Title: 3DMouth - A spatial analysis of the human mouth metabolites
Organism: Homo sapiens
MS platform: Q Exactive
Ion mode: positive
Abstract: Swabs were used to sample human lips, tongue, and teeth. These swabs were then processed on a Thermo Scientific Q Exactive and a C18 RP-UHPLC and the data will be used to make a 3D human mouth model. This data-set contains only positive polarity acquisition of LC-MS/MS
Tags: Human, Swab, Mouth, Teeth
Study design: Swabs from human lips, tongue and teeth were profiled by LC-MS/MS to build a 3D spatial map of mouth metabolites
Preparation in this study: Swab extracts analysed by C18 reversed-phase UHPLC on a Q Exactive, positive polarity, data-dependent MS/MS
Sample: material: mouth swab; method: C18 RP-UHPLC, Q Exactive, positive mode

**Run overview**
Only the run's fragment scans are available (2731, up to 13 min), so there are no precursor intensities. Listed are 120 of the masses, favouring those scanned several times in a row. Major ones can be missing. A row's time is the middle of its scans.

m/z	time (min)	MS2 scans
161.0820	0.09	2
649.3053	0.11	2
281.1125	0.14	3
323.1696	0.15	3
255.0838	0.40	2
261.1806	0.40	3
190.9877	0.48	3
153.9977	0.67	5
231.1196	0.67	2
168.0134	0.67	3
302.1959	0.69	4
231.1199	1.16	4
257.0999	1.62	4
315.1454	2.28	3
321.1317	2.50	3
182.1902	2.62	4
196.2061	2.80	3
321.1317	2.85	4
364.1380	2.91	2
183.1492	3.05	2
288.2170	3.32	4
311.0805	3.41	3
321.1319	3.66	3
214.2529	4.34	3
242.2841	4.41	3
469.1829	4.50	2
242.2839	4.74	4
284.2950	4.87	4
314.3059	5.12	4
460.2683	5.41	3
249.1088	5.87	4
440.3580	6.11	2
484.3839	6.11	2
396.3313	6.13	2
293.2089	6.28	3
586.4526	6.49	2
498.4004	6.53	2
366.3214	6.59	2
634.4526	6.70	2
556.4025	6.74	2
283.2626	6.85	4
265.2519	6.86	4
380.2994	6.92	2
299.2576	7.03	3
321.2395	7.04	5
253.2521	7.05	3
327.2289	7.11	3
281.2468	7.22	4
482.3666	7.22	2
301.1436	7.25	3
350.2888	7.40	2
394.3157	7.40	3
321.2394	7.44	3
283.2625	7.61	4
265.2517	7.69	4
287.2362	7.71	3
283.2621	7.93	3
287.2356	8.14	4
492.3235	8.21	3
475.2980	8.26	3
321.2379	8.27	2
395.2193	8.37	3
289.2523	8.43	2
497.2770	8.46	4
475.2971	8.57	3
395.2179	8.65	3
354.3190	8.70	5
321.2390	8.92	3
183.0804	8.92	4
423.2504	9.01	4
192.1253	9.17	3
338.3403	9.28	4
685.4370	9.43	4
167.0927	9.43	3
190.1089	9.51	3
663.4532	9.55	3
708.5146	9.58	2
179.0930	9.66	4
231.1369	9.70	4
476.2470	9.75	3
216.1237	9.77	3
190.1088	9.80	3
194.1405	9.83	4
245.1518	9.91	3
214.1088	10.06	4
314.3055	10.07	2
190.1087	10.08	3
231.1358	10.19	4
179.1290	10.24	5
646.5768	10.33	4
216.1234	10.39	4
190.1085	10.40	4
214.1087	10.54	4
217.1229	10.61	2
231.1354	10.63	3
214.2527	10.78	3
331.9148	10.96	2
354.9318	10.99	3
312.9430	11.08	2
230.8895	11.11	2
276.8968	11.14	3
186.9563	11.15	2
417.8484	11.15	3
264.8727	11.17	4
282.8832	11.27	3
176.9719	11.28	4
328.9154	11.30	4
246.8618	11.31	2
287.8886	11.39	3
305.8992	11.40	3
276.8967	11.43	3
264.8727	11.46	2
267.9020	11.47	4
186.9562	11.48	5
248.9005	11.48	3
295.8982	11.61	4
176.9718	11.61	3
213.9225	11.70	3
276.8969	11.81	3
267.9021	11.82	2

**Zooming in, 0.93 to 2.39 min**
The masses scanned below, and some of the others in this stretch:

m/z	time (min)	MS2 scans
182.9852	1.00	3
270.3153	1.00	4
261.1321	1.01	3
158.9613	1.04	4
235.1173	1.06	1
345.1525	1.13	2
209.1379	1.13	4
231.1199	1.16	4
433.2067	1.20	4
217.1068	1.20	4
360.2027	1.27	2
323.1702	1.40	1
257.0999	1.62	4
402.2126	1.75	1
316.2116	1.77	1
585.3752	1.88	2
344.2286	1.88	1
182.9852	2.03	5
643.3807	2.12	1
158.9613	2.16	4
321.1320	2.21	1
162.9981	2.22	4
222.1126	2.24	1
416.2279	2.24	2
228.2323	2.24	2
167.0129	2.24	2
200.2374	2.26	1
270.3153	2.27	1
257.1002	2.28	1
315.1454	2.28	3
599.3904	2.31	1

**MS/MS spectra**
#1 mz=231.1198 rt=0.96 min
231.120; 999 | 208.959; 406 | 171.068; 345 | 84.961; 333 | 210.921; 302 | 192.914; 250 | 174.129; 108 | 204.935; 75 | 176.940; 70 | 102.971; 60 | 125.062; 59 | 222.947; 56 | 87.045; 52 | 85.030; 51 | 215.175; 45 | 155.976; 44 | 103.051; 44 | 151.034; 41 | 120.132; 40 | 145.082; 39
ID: Ion formula probably C9H20NaO5+. A better scan would help confirm this. Some main peaks are unassigned, so the spectrum may be mixed.

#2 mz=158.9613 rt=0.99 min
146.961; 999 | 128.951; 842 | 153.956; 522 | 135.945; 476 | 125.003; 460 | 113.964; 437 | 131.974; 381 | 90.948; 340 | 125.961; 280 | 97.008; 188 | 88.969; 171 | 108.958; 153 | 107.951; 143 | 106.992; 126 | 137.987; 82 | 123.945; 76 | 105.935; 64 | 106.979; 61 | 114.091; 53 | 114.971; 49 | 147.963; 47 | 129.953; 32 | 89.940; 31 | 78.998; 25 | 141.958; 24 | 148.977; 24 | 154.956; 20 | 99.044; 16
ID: Likely salt cluster ion. (p = 0.80)

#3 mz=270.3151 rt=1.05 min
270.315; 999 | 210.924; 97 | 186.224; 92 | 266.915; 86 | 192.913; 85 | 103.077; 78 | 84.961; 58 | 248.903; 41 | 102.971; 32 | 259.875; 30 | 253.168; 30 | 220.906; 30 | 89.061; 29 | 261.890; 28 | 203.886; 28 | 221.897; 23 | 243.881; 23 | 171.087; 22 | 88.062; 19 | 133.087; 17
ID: Ion formula probably C18H40N+.

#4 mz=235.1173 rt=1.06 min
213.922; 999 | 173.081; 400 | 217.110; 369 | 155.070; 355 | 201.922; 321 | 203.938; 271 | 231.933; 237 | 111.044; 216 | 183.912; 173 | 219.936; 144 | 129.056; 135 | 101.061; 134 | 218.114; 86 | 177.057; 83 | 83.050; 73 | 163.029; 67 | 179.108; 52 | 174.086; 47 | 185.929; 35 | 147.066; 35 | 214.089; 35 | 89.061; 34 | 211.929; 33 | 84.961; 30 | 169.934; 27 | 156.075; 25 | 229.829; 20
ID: C10H19O6+; most likely C10H18O6 as [M+H]+. No structure assigned. Some main peaks are unassigned, so the spectrum may be mixed.

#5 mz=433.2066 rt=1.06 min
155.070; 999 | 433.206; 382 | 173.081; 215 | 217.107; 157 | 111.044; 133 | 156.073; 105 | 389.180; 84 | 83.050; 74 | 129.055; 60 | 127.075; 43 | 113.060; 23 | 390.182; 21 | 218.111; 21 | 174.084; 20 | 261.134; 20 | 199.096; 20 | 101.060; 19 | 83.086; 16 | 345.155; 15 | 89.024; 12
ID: [M+H]+ of C20H32O10; best candidate, uncertain: 1,4,7,14,17,20-hexaoxacyclohexacosane-8,13,21,26-tetrone, O=C1CCCCC(=O)OCCOCCOC(=O)CCCCC(=O)OCCOCCO1. (p = 0.67). Class: Carboxylic acids and derivatives.
Peak formulas, by exact mass: 83.050 C5H7O+ | 111.044 C6H7O2+ | 127.075 C7H11O2+ | 129.055 C6H9O3+ | 155.070 C8H11O3+ | 173.081 C8H13O4+ | 217.107 C10H17O5+ | 389.180 C18H29O9+ | 433.206 C20H33O10+ (precursor)
Ranked candidates for C20H32O10 [M+H]+: 0.67 1,4,7,14,17,20-hexaoxacyclohexacosane-8,13,21,26-tetrone, O=C1CCCCC(=O)OCCOCCOC(=O)CCCCC(=O)OCCOCCO1 | 0.33 something else

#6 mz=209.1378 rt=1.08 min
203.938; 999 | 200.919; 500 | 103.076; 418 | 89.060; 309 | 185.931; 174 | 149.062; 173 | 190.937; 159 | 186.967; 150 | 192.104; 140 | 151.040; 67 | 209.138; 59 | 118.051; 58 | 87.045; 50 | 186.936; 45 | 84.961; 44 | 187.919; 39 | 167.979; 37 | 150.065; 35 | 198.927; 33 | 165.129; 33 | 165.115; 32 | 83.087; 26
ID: The ion is C9H21O5+. Some main peaks are unassigned, so the spectrum may be mixed.

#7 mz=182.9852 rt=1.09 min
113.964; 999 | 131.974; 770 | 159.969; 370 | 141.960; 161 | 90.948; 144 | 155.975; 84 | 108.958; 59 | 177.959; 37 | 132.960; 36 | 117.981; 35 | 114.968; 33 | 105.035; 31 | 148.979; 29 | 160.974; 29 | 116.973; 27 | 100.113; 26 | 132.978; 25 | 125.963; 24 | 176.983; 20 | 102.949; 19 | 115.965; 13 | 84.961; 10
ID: Likely inorganic or metal-containing ion. (p = 0.80)

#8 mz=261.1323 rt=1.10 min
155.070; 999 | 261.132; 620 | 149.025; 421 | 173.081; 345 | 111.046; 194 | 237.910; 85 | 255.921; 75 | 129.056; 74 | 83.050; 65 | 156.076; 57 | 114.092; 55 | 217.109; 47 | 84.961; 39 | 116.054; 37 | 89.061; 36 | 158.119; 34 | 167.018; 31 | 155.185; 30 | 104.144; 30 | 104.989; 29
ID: Likely magnesium adduct ion: MgC12H19N3O2+. (p = 0.65)

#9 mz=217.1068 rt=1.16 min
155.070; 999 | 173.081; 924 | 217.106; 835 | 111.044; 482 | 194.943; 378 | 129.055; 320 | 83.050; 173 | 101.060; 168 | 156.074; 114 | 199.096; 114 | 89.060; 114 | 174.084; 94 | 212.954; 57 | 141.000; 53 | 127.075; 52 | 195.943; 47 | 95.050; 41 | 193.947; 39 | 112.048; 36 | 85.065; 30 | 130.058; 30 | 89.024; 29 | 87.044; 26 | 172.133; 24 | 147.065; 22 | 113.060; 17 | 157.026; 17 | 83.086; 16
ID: Ion formula probably C10H17O5+. (p = 0.86).
Peak formulas, by exact mass: 83.050 C5H7O+ | 89.060 C4H9O2+ | 95.050 C6H7O+ | 101.060 C5H9O2+ | 111.044 C6H7O2+ | 127.075 C7H11O2+ | 129.055 C6H9O3+ | 155.070 C8H11O3+ | 173.081 C8H13O4+ | 199.096 C10H15O4+ | 217.106 C10H17O5+ (precursor)

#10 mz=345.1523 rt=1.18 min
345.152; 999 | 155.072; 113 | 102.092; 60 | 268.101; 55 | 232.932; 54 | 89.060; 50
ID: Ion formula probably C14H26NaO8+. Another ion of the same compound would help confirm this.

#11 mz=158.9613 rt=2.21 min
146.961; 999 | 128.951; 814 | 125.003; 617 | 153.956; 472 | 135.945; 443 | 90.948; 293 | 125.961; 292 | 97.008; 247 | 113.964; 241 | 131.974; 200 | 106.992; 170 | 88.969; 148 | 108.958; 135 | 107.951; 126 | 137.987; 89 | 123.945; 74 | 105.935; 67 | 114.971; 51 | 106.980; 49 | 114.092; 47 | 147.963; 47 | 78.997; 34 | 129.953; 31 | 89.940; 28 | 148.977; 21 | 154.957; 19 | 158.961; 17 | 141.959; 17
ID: Likely salt cluster ion. (p = 0.80)

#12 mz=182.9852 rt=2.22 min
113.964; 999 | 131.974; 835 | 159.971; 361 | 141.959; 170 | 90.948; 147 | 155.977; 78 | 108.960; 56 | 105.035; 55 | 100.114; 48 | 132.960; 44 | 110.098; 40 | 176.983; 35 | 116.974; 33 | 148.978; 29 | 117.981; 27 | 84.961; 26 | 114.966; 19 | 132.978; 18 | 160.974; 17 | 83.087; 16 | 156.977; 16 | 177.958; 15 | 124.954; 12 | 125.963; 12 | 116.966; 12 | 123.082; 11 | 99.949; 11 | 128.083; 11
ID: Likely inorganic or metal-containing ion. (p = 0.80)

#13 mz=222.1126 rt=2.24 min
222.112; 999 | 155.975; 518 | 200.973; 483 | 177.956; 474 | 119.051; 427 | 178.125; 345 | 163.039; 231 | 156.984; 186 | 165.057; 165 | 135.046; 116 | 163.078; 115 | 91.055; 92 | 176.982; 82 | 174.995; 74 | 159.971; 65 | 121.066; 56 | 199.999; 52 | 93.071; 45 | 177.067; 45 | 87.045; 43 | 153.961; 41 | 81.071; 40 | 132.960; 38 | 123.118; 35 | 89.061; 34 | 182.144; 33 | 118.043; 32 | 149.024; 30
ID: The ion is C12H16NO3+.

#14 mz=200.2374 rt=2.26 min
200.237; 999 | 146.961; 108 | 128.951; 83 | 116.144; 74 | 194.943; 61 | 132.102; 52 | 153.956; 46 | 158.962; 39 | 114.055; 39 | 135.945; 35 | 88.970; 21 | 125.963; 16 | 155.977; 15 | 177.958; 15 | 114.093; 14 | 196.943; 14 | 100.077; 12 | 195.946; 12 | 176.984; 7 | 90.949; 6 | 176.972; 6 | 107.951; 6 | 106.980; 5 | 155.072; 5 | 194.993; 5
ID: Likely inorganic or metal-containing ion. (p = 0.80)

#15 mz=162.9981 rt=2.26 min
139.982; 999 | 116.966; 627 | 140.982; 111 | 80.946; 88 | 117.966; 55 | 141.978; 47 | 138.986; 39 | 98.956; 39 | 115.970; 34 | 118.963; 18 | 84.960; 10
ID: Likely inorganic or metal-containing ion. (p = 0.80)

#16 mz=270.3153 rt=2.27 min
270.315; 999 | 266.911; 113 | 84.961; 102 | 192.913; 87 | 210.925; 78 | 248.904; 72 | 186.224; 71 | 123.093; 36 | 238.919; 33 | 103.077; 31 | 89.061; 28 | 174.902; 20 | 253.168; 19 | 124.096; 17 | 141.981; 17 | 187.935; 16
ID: Ion formula probably C18H40N+. A better scan would help confirm this.

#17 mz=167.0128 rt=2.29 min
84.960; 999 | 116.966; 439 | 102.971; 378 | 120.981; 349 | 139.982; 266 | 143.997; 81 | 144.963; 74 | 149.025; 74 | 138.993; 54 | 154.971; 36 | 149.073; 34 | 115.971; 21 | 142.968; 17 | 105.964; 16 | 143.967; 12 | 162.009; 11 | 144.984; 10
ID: Likely inorganic or metal-containing ion. (p = 0.80)

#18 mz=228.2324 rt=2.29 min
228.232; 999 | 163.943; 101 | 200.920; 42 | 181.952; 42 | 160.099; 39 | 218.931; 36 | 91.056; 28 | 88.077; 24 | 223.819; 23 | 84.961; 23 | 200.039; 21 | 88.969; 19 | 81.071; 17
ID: Likely inorganic or metal-containing ion. (p = 0.80)

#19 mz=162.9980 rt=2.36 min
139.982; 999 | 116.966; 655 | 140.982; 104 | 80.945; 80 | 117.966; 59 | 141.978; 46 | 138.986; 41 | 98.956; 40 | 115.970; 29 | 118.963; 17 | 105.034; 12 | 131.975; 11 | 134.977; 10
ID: Likely inorganic or metal-containing ion. (p = 0.80)

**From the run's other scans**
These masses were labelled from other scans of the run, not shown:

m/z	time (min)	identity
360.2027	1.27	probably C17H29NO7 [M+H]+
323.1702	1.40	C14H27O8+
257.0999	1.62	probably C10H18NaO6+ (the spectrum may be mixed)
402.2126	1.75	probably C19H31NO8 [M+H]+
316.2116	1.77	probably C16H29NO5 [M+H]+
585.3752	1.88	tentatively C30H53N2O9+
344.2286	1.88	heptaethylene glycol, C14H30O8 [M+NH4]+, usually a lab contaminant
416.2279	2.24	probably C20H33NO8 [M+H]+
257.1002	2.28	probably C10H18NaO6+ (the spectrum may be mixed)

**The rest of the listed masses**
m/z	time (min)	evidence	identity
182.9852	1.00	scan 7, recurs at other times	probably an inorganic or metal-containing ion (perhaps background, or a peak's tail)
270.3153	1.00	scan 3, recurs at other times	tentatively C18H40N+ (perhaps background, or a peak's tail)
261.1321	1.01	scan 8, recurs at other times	probably a magnesium adduct ion (perhaps background, or a peak's tail)
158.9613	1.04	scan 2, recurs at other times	probably a salt cluster ion (perhaps background, or a peak's tail)
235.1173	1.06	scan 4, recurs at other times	probably C10H18O6 [M+H]+ (the spectrum may be mixed) (perhaps background, or a peak's tail)
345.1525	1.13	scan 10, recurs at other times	tentatively C14H26NaO8+ (perhaps background, or a peak's tail)
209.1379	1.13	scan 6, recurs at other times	probably C9H21O5+ (the spectrum may be mixed) (perhaps background, or a peak's tail)
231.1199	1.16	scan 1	tentatively C9H20NaO5+ (the spectrum may be mixed)
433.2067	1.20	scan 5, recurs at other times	tentatively 1,4,7,14,17,20-hexaoxacyclohexacosane-8,13,21,26-tetrone, C20H32O10 [M+H]+, usually a lab contaminant (perhaps background, or a peak's tail)
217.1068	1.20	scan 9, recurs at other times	tentatively C10H17O5+ (perhaps background, or a peak's tail)
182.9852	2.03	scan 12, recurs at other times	probably an inorganic or metal-containing ion (perhaps background, or a peak's tail)
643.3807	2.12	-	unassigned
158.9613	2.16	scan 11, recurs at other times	probably a salt cluster ion (perhaps background, or a peak's tail)
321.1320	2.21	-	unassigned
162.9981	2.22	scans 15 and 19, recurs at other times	probably an inorganic or metal-containing ion (perhaps background, or a peak's tail)
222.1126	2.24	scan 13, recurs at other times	probably C12H16NO3+ (perhaps background, or a peak's tail)
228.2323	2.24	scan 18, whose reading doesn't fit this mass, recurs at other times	unassigned (perhaps background, or a peak's tail)
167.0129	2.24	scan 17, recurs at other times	probably an inorganic or metal-containing ion (perhaps background, or a peak's tail)
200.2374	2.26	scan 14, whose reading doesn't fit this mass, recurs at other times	unassigned (perhaps background, or a peak's tail)
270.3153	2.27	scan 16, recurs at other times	tentatively C18H40N+ (perhaps background, or a peak's tail)
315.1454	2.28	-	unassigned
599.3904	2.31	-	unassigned